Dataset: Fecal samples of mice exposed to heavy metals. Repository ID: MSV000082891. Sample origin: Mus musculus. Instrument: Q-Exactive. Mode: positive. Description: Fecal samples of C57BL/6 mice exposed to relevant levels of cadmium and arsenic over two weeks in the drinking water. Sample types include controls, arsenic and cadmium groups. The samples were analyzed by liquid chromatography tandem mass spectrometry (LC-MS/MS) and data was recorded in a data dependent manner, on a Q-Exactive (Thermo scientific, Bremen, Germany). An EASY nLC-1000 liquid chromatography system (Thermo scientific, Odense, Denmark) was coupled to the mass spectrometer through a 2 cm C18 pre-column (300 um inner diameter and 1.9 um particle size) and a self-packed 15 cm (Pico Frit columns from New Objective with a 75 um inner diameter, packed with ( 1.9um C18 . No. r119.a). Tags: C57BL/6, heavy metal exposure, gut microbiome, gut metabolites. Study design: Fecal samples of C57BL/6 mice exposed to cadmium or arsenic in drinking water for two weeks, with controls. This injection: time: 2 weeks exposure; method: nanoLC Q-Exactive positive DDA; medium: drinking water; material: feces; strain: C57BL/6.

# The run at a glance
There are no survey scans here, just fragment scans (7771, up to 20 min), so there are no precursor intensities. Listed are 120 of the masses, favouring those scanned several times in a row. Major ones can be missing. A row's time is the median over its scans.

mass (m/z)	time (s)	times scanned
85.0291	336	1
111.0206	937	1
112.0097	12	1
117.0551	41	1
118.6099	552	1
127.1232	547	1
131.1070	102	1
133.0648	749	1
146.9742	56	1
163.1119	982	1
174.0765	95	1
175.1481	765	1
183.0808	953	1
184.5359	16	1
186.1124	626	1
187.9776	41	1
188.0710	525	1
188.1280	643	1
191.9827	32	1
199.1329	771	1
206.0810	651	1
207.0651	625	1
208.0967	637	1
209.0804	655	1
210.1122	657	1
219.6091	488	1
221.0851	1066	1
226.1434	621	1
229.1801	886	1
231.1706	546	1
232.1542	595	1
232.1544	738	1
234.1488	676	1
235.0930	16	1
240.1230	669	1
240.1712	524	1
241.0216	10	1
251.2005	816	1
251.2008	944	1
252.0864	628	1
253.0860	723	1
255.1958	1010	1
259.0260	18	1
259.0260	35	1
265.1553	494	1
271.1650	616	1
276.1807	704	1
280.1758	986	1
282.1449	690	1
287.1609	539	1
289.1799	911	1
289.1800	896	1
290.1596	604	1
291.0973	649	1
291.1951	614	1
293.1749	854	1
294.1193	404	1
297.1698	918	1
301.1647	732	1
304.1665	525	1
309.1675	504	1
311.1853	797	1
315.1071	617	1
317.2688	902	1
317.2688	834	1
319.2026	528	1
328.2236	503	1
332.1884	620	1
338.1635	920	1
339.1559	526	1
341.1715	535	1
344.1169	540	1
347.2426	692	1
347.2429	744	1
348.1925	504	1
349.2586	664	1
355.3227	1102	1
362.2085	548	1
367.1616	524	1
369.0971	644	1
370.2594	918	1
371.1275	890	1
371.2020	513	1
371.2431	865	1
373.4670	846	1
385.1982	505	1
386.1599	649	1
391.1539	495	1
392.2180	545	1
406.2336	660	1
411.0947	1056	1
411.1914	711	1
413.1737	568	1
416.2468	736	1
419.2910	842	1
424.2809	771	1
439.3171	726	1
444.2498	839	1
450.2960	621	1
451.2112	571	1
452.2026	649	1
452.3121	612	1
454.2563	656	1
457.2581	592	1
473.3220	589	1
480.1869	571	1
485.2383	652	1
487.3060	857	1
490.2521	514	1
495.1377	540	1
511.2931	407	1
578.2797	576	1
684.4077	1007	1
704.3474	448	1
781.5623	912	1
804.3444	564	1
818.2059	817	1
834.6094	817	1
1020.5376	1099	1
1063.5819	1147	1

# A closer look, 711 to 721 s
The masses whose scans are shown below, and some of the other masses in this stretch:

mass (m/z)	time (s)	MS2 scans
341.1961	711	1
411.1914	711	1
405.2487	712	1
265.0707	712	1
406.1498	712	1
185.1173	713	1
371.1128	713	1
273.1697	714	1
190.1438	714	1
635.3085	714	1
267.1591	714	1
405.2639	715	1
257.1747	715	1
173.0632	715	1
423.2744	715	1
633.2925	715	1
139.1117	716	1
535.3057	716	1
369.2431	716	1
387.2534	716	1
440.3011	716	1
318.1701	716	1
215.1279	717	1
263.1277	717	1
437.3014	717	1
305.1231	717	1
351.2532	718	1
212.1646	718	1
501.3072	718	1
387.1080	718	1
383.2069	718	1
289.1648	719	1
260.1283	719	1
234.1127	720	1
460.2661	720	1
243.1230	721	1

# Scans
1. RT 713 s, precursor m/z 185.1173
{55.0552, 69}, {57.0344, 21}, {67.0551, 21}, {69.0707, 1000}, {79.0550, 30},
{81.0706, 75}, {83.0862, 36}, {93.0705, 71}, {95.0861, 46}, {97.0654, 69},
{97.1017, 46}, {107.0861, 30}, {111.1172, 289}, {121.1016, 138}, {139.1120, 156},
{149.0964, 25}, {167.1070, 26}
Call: Composition C10H17O3+; not identified further. Estimated probability 1.00.
Fragment ions:
  139.1120 C9H15O+
  121.1016 C9H13+
  111.1172 C8H15+
  97.1017 C7H13+
  97.0654 C6H9O+
  95.0861 C7H11+
  93.0705 C7H9+
  81.0706 C6H9+
  69.0707 C5H9+
  55.0552 C4H7+

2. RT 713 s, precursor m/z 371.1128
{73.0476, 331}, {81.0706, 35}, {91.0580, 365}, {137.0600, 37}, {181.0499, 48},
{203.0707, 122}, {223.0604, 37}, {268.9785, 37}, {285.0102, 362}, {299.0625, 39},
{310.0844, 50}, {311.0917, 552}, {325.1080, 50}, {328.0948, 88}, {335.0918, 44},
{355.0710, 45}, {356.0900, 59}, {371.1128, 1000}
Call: Ion formula probably C20H19O7+.

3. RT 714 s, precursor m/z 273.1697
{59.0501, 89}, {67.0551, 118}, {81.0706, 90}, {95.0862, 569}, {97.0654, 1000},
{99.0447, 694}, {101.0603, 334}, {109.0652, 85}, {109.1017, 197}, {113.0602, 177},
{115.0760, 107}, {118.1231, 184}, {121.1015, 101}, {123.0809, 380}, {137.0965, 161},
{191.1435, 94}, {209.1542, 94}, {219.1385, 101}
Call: Composition C14H25O5+; not identified further. Estimated probability 0.95.
Fragment ions:
  219.1385 C14H19O2+
  209.1542 C13H21O2+
  191.1435 C13H19O+
  137.0965 C9H13O+
  123.0809 C8H11O+
  121.1015 C9H13+
  115.0760 C6H11O2+
  113.0602 C6H9O2+
  109.1017 C8H13+
  109.0652 C7H9O+
  101.0603 C5H9O2+
  99.0447 C5H7O2+
  97.0654 C6H9O+
  95.0862 C7H11+
  81.0706 C6H9+
  67.0551 C5H7+
  59.0501 C3H7O+

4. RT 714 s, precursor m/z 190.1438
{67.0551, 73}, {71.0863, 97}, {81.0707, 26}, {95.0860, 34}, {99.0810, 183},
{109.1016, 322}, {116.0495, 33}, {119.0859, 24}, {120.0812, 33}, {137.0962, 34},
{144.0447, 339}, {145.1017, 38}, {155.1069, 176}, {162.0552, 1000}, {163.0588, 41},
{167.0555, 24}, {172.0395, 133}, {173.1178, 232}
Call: Ion C9H20NO3+, likely [M+NH4]+ of C9H16O3; structure open.

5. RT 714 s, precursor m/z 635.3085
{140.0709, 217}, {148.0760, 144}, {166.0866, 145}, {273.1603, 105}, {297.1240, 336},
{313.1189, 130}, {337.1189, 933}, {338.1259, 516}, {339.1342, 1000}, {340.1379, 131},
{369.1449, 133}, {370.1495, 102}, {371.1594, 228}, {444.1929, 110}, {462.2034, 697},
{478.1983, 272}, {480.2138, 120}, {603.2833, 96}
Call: Ion C34H43N4O8+, likely [M+H]+ of C34H42N4O8; structure open. Estimated probability 0.96.
Fragment ions:
  603.2833 C33H39N4O7+
  480.2138 C26H30N3O6+
  478.1983 C26H28N3O6+
  462.2034 C26H28N3O5+
  444.1929 C26H26N3O4+
  369.1449 C20H21N2O5+
  339.1342 C19H19N2O4+
  338.1259 C16H20NO7+
  337.1189 C19H17N2O4+
  313.1189 C17H17N2O4+
  297.1240 C17H17N2O3+
  273.1603 C16H21N2O2+
  166.0866 C9H12NO2+
  148.0760 C9H10NO+
  140.0709 C7H10NO2+
Possible structures for C34H42N4O8 [M+H]+ (probability):
  CCC1=C(C)C(Cc2[nH]c(C3c4[nH]c(CC5NC(=O)C(C)=C5CCO)c(C)c4C(=O)C3C(=O)OC)c(CCC(=O)O)c2C)NC1=O (in silico), p=0.21
  other, p=0.79

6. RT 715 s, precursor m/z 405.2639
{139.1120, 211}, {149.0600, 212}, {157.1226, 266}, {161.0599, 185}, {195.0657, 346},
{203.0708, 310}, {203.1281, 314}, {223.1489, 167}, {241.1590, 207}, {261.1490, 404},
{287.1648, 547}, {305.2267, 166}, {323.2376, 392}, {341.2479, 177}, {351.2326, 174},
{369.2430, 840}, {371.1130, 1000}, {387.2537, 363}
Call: Ion C24H37O5+, likely [M+H]+ of C24H36O5; structure open. Estimated probability 0.82.
Fragment ions:
  387.2537 C24H35O4+
  369.2430 C24H33O3+
  351.2326 C24H31O2+
  341.2479 C23H33O2+
  323.2376 C23H31O+
  305.2267 C23H29+
  287.1648 C18H23O3+
  261.1490 C16H21O3+
  241.1590 C17H21O+
  203.1281 C10H19O4+
  203.0708 C12H11O3+
  195.0657 C10H11O4+
  161.0599 C10H9O2+
  157.1226 C9H17O2+
  149.0600 C9H9O2+
  139.1120 C9H15O+

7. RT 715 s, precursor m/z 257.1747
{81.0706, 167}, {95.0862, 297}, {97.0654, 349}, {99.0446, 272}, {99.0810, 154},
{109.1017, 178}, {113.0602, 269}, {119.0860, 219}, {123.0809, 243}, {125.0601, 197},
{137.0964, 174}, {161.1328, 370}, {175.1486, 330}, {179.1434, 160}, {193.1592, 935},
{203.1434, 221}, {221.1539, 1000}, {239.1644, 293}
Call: Ion C14H25O4+, likely [M+H]+ of C14H24O4; structure open. Estimated probability 0.91.
Fragment ions:
  239.1644 C14H23O3+
  221.1539 C14H21O2+
  203.1434 C14H19O+
  193.1592 C13H21O+
  179.1434 C12H19O+
  175.1486 C13H19+
  161.1328 C12H17+
  137.0964 C9H13O+
  125.0601 C7H9O2+
  123.0809 C8H11O+
  119.0860 C9H11+
  113.0602 C6H9O2+
  109.1017 C8H13+
  99.0810 C6H11O+
  99.0446 C5H7O2+
  97.0654 C6H9O+
  95.0862 C7H11+
  81.0706 C6H9+

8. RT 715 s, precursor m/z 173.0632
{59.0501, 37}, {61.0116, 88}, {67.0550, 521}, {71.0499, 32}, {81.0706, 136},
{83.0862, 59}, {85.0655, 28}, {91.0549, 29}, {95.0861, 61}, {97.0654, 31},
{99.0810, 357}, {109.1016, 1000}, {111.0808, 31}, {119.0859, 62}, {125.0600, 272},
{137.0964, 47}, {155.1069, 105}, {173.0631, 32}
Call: Ion C8H13O2S+, likely [M+H]+ of C8H12O2S; structure open. Estimated probability 0.87.
Fragment ions:
  173.0631 C8H13O2S+ precursor
  125.0600 C7H9O2+
  109.1016 C8H13+
  99.0810 C6H11O+
  95.0861 C7H11+
  83.0862 C6H11+
  81.0706 C6H9+
  67.0550 C5H7+
  61.0116 C2H5S+

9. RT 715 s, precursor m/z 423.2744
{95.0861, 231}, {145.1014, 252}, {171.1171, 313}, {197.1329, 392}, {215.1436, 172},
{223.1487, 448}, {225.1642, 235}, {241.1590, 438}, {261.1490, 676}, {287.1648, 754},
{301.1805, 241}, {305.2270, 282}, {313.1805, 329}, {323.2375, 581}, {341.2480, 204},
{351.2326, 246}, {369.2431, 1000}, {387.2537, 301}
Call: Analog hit: 3a-7,12-diketo-cholanic-acid | CC(CCC(=O)O)C1CCC2C3C(=O)CC4CC(O)CCC4(C)C3CC(=O)C12C | [M+H]+ | delta +18.0106 | +H2O. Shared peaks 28, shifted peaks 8. Ion formula C24H39O6+. The link is tentative.
Fragment ions:
  387.2537 C24H35O4+
  369.2431 C24H33O3+
  351.2326 C24H31O2+
  341.2480 C23H33O2+
  323.2375 C23H31O+
  305.2270 C23H29+
  261.1490 C16H21O3+
  223.1487 C17H19+
  215.1436 C15H19O+
  197.1329 C15H17+
  171.1171 C13H15+
  145.1014 C11H13+
  95.0861 C7H11+

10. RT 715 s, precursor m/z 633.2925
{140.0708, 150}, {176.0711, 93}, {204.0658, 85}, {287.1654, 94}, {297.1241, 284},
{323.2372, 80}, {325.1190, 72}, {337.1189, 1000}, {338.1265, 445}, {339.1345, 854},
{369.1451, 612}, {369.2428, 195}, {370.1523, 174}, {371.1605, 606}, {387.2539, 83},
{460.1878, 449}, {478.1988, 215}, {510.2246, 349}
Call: [M+H]+ of C34H40N4O8; best candidate, uncertain: C=CC1=C(C)C(Cc2[nH]c(C3c4[nH]c(CC5NC(=O)C(C)=C5CCO)c(C)c4C(=O)C3C(=O)OC)c(CCC(=O)O)c2C)NC1=O. Estimated probability 0.57.
Fragment ions:
  510.2246 C27H32N3O7+
  478.1988 C26H28N3O6+
  460.1878 C26H26N3O5+
  371.1605 C20H23N2O5+
  370.1523 C17H24NO8+
  369.2428 C24H33O3+
  369.1451 C20H21N2O5+
  339.1345 C19H19N2O4+
  338.1265 C16H20NO7+
  337.1189 C19H17N2O4+
  325.1190 C18H17N2O4+
  323.2372 C23H31O+
  297.1241 C17H17N2O3+
  287.1654 C18H23O3+
  204.0658 C11H10NO3+
  176.0711 C10H10NO2+
  140.0708 C7H10NO2+
Possible structures for C34H40N4O8 [M+H]+ (probability):
  C=CC1=C(C)C(Cc2[nH]c(C3c4[nH]c(CC5NC(=O)C(C)=C5CCO)c(C)c4C(=O)C3C(=O)OC)c(CCC(=O)O)c2C)NC1=O, p=0.57
  other, p=0.43

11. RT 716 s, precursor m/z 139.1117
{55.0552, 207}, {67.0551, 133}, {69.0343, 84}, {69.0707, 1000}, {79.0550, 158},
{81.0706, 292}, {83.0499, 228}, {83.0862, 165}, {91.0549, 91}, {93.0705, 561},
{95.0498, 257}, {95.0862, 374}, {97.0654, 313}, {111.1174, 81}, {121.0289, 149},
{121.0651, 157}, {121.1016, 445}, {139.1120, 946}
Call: Composition C9H15O+; not identified further. Estimated probability 1.00.
Fragment ions:
  139.1120 C9H15O+ precursor
  121.1016 C9H13+
  111.1174 C8H15+
  97.0654 C6H9O+
  95.0862 C7H11+
  95.0498 C6H7O+
  93.0705 C7H9+
  91.0549 C7H7+
  83.0862 C6H11+
  83.0499 C5H7O+
  81.0706 C6H9+
  79.0550 C6H7+
  69.0707 C5H9+
  69.0343 C4H5O+
  67.0551 C5H7+
  55.0552 C4H7+

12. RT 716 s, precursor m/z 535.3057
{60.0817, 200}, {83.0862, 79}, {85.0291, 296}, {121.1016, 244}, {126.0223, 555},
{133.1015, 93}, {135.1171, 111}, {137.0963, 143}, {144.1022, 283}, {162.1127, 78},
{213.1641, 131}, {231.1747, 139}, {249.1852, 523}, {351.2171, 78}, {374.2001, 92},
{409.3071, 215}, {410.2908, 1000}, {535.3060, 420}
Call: Ion C25H47N2O8S+, likely [M+H]+ of C25H46N2O8S; structure open. Estimated probability 0.82.
Fragment ions:
  535.3060 C25H47N2O8S+ precursor
  410.2908 C23H40NO5+
  409.3071 C23H41N2O4+
  374.2001 C18H32NO5S+
  351.2171 C20H31O5+
  249.1852 C16H25O2+
  231.1747 C16H23O+
  213.1641 C16H21+
  162.1127 C7H16NO3+
  144.1022 C7H14NO2+
  137.0963 C9H13O+
  135.1171 C10H15+
  133.1015 C10H13+
  126.0223 C2H8NO3S+
  121.1016 C9H13+
  85.0291 C4H5O2+
  83.0862 C6H11+
  60.0817 C3H10N+
Possible structures for C25H46N2O8S [M+H]+ (probability):
  C[N+](C)(C)CC(CC(=O)[O-])OC(=O)CCCCCCCC=CCCCCCC(=O)NCCS(=O)(=O)O (in silico), p=0.18
  other, p=0.82

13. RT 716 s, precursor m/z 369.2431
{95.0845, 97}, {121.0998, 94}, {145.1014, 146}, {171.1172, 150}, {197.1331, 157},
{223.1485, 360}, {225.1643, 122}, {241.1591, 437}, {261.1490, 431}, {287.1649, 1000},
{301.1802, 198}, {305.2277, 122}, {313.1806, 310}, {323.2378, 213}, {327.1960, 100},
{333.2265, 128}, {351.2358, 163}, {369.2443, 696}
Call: Composition C24H33O3+; not identified further. Estimated probability 0.99.
Fragment ions:
  369.2443 C24H33O3+ precursor
  327.1960 C21H27O3+
  323.2378 C23H31O+
  313.1806 C20H25O3+
  305.2277 C23H29+
  301.1802 C19H25O3+
  287.1649 C18H23O3+
  261.1490 C16H21O3+
  241.1591 C17H21O+
  225.1643 C17H21+
  223.1485 C17H19+
  197.1331 C15H17+
  171.1172 C13H15+
  145.1014 C11H13+

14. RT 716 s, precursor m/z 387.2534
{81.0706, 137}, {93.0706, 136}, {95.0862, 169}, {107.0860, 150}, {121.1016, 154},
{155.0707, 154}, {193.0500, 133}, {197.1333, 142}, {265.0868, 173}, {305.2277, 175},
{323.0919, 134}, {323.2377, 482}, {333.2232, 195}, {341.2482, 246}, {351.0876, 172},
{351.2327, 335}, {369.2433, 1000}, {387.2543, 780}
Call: Composition C24H35O4+; not identified further. Estimated probability 0.99. Likely class: Steroids and steroid derivatives.
Fragment ions:
  387.2543 C24H35O4+ precursor
  369.2433 C24H33O3+
  351.2327 C24H31O2+
  341.2482 C23H33O2+
  333.2232 C24H29O+
  323.2377 C23H31O+
  305.2277 C23H29+
  197.1333 C15H17+
  193.0500 C10H9O4+
  155.0707 C8H11O3+
  121.1016 C9H13+
  107.0860 C8H11+
  95.0862 C7H11+
  93.0706 C7H9+
  81.0706 C6H9+

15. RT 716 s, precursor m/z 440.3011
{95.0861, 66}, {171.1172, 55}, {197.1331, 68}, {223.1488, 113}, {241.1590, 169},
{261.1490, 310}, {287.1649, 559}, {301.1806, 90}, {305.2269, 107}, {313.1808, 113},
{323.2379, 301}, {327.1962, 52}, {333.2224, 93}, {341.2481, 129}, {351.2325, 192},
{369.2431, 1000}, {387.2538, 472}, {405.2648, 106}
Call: Ion C24H42NO6+, likely [M+NH4]+ of C24H38O6; structure open. Estimated probability 0.94. Likely class: Steroids and steroid derivatives.
Fragment ions:
  405.2648 C24H37O5+
  387.2538 C24H35O4+
  369.2431 C24H33O3+
  351.2325 C24H31O2+
  341.2481 C23H33O2+
  327.1962 C21H27O3+
  323.2379 C23H31O+
  305.2269 C23H29+
  241.1590 C17H21O+
  223.1488 C17H19+
  197.1331 C15H17+
  171.1172 C13H15+
  95.0861 C7H11+
Possible structures for C24H38O6 [M+NH4]+ (probability):
  CC(CCC(=O)O)C1CCC2C3C(O)CC4CC(O)CCC4(C)C3C(=O)C(O)C12C, p=0.15
  CC(CCC(=O)O)C1CCC2C3C(=O)C(O)C4CC(O)CCC4(C)C3CC(O)C12C, p=0.11
  CC(CCC(=O)O)C1CCC2C3C(O)CC4CC(O)CCC4(C)C3(O)CC(=O)C12C, p=0.04
  other, p=0.70

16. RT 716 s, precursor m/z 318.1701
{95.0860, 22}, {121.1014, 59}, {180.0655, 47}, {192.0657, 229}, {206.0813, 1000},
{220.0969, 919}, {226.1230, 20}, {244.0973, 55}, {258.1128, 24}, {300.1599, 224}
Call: Composition C18H24NO4+; not identified further. Estimated probability 0.99.
Fragment ions:
  300.1599 C18H22NO3+
  244.0973 C14H14NO3+
  220.0969 C12H14NO3+
  206.0813 C11H12NO3+
  192.0657 C10H10NO3+
  180.0655 C9H10NO3+
  121.1014 C9H13+

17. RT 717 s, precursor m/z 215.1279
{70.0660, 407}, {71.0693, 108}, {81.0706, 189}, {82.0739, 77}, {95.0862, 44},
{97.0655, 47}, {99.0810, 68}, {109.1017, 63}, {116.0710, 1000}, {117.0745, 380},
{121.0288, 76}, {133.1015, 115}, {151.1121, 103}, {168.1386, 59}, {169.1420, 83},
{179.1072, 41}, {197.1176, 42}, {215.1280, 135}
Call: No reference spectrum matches. Formula: undetermined. Mass differences fit CH2O2 + H2O to 151.1121. Small ions: 109.1017 C8H13+, 99.0810 C6H11O+, 81.0706 C6H9+, 70.0660 C4H8N+.

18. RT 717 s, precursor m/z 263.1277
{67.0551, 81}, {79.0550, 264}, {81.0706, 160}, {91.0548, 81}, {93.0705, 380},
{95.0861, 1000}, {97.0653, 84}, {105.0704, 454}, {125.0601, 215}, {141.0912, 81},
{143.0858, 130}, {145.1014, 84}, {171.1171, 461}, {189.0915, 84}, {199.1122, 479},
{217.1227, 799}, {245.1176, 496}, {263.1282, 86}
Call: Ion C15H19O4+, likely [M+H]+ of C15H18O4; structure open. Estimated probability 0.83.
Fragment ions:
  263.1282 C15H19O4+ precursor
  245.1176 C15H17O3+
  217.1227 C14H17O2+
  199.1122 C14H15O+
  189.0915 C12H13O2+
  171.1171 C13H15+
  145.1014 C11H13+
  143.0858 C11H11+
  141.0912 C8H13O2+
  125.0601 C7H9O2+
  105.0704 C8H9+
  97.0653 C6H9O+
  95.0861 C7H11+
  93.0705 C7H9+
  91.0548 C7H7+
  81.0706 C6H9+
  79.0550 C6H7+
  67.0551 C5H7+

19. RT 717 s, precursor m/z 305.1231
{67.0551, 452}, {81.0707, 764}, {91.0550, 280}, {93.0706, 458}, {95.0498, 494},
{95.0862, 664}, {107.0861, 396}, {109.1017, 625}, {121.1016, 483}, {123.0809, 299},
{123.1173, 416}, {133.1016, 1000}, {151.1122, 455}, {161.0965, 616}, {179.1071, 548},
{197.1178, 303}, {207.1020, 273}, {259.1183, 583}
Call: Ion C13H21O8+, likely [M+H]+ of C13H20O8; structure open. Estimated probability 0.98.
Fragment ions:
  259.1183 C12H19O6+
  207.1020 C12H15O3+
  197.1178 C11H17O3+
  179.1071 C11H15O2+
  161.0965 C11H13O+
  151.1122 C10H15O+
  133.1016 C10H13+
  123.1173 C9H15+
  123.0809 C8H11O+
  121.1016 C9H13+
  109.1017 C8H13+
  107.0861 C8H11+
  95.0862 C7H11+
  95.0498 C6H7O+
  93.0706 C7H9+
  91.0550 C7H7+
  81.0707 C6H9+
  67.0551 C5H7+
Possible structures for C13H20O8 [M+H]+ (probability):
  nonane-1,1,9,9-tetracarboxylic acid, O=C(O)C(CCCCCCCC(C(=O)O)C(=O)O)C(=O)O, p=0.16
  nonane-1,1,1,9-tetracarboxylic acid, O=C(O)CCCCCCCCC(C(=O)O)(C(=O)O)C(=O)O, p=0.15
  other, p=0.69

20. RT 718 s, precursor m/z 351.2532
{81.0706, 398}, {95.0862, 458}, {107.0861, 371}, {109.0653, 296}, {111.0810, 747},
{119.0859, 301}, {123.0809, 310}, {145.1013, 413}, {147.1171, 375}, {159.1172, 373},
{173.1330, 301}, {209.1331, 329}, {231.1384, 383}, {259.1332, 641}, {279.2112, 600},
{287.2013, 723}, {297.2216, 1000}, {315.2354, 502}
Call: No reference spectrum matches. Formula: undetermined. Mass differences fit 3 H2O to 297.2216. Small ions: 173.1330 C13H17+, 159.1172 C12H15+, 147.1171 C11H15+, 145.1013 C11H13+, 119.0859 C9H11+, 109.0653 C7H9O+, 107.0861 C8H11+, 95.0862 C7H11+, 81.0706 C6H9+.

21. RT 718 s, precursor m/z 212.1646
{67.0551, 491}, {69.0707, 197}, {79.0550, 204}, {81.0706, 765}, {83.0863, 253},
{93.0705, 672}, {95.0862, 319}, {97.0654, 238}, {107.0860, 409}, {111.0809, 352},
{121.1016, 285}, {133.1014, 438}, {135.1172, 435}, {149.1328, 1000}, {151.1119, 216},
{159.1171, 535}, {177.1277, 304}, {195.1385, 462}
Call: Composition C12H22NO2+; not identified further. Estimated probability 1.00.
Fragment ions:
  195.1385 C12H19O2+
  177.1277 C12H17O+
  159.1171 C12H15+
  151.1119 C10H15O+
  149.1328 C11H17+
  135.1172 C10H15+
  133.1014 C10H13+
  121.1016 C9H13+
  111.0809 C7H11O+
  107.0860 C8H11+
  97.0654 C6H9O+
  95.0862 C7H11+
  93.0705 C7H9+
  83.0863 C6H11+
  81.0706 C6H9+
  79.0550 C6H7+
  69.0707 C5H9+
  67.0551 C5H7+

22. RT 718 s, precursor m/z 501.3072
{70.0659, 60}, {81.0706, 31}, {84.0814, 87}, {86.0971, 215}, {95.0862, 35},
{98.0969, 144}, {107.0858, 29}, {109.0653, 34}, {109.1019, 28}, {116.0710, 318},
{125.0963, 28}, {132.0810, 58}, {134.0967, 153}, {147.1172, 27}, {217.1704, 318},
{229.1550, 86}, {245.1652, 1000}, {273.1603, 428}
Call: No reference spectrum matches. Tentative formulas, best first: C27H41N4O5+, score 0.12. Small ions: 134.0967 C9H12N+, 132.0810 C9H10N+, 116.0710 C5H10NO2+, 98.0969 C6H12N+, 86.0971 C5H12N+, 84.0814 C5H10N+, 70.0659 C4H8N+.

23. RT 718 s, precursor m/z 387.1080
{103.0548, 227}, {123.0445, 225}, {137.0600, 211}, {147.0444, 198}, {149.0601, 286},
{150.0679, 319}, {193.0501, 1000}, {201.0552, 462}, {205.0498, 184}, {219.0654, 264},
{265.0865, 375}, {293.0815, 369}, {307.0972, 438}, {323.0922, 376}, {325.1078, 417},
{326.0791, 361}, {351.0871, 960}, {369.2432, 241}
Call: Composition C20H19O8+; not identified further. Estimated probability 1.00.
Fragment ions:
  351.0871 C20H15O6+
  326.0791 C18H14O6+•
  325.1078 C19H17O5+
  323.0922 C19H15O5+
  307.0972 C19H15O4+
  293.0815 C18H13O4+
  265.0865 C17H13O3+
  219.0654 C12H11O4+
  205.0498 C11H9O4+
  201.0552 C12H9O3+
  193.0501 C10H9O4+
  150.0679 C9H10O2+•
  149.0601 C9H9O2+
  147.0444 C9H7O2+
  137.0600 C8H9O2+
  123.0445 C7H7O2+
  103.0548 C8H7+

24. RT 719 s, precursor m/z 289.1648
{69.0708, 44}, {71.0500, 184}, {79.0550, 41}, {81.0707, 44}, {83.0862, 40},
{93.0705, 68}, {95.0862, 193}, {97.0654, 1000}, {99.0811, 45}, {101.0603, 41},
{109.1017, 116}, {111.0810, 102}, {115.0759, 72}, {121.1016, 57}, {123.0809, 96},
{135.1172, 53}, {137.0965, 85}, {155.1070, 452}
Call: Ion formula probably C14H25O6+. Estimated probability 0.86.
Fragment ions:
  155.1070 C9H15O2+
  137.0965 C9H13O+
  135.1172 C10H15+
  123.0809 C8H11O+
  121.1016 C9H13+
  115.0759 C6H11O2+
  111.0810 C7H11O+
  109.1017 C8H13+
  101.0603 C5H9O2+
  99.0811 C6H11O+
  97.0654 C6H9O+
  95.0862 C7H11+
  93.0705 C7H9+
  83.0862 C6H11+
  81.0707 C6H9+
  79.0550 C6H7+
  71.0500 C4H7O+
  69.0708 C5H9+

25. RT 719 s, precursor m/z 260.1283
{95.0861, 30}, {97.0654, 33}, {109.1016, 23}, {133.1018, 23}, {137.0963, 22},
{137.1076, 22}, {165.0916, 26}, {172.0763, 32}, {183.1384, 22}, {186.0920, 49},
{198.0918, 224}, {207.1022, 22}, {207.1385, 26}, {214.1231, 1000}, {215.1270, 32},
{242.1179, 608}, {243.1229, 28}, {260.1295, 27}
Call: Ion C15H18NO3+, likely [M+H]+ of C15H17NO3; structure open. Estimated probability 0.90.
Fragment ions:
  260.1295 C15H18NO3+ precursor
  242.1179 C15H16NO2+
  214.1231 C14H16NO+
  198.0918 C13H12NO+
  186.0920 C12H12NO+

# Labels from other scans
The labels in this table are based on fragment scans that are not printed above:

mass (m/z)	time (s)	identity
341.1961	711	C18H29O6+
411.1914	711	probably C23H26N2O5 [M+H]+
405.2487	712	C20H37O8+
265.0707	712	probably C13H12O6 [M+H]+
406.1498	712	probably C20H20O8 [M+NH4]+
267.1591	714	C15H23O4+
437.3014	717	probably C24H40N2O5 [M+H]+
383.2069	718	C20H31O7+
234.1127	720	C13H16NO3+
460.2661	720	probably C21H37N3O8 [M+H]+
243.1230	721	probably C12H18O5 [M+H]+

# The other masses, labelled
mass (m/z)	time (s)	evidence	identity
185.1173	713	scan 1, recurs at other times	C10H17O3+ (perhaps background, or a peak's tail)
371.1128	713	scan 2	tentatively C20H19O7+
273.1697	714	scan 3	C14H25O5+
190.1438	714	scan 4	probably C9H16O3 [M+NH4]+
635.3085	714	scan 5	probably C34H42N4O8 [M+H]+
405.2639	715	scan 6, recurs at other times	probably C24H36O5 [M+H]+ (perhaps background, or a peak's tail)
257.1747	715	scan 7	probably C14H24O4 [M+H]+
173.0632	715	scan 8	probably C8H12O2S [M+H]+
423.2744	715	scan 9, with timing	probably [M+H]+ of the molecule that gives 440.3011 (C24H38O6)
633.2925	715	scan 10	tentatively C=CC1=C(C)C(Cc2[nH]c(C3c4[nH]c(CC5NC(=O)C(C)=C5CCO)c(C)c4C(=O)C3C(=O)OC)c(CCC(=O)O)c2C)NC1=O, C34H40N4O8 [M+H]+
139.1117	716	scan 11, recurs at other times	C9H15O+ (perhaps background, or a peak's tail)
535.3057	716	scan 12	probably C25H46N2O8S [M+H]+
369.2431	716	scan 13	C24H33O3+
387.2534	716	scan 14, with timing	probably [M+H-2H2O]+ of the molecule that gives 440.3011 (C24H38O6)
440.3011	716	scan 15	probably C24H38O6 [M+NH4]+
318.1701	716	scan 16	C18H24NO4+
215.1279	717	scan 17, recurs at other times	unknown (perhaps background, or a peak's tail)
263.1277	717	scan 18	probably C15H18O4 [M+H]+
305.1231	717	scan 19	probably C13H20O8 [M+H]+
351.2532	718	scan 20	unknown
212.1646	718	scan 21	C12H22NO2+
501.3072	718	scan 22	unknown
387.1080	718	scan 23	C20H19O8+
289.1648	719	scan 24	tentatively C14H25O6+
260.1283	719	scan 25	probably C15H17NO3 [M+H]+

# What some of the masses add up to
- At 716 s, 3 masses probably come from one molecule, C24H38O6: 440.3011 [M+NH4]+, 423.2744 [M+H]+ and 387.2534 [M+H-2H2O]+.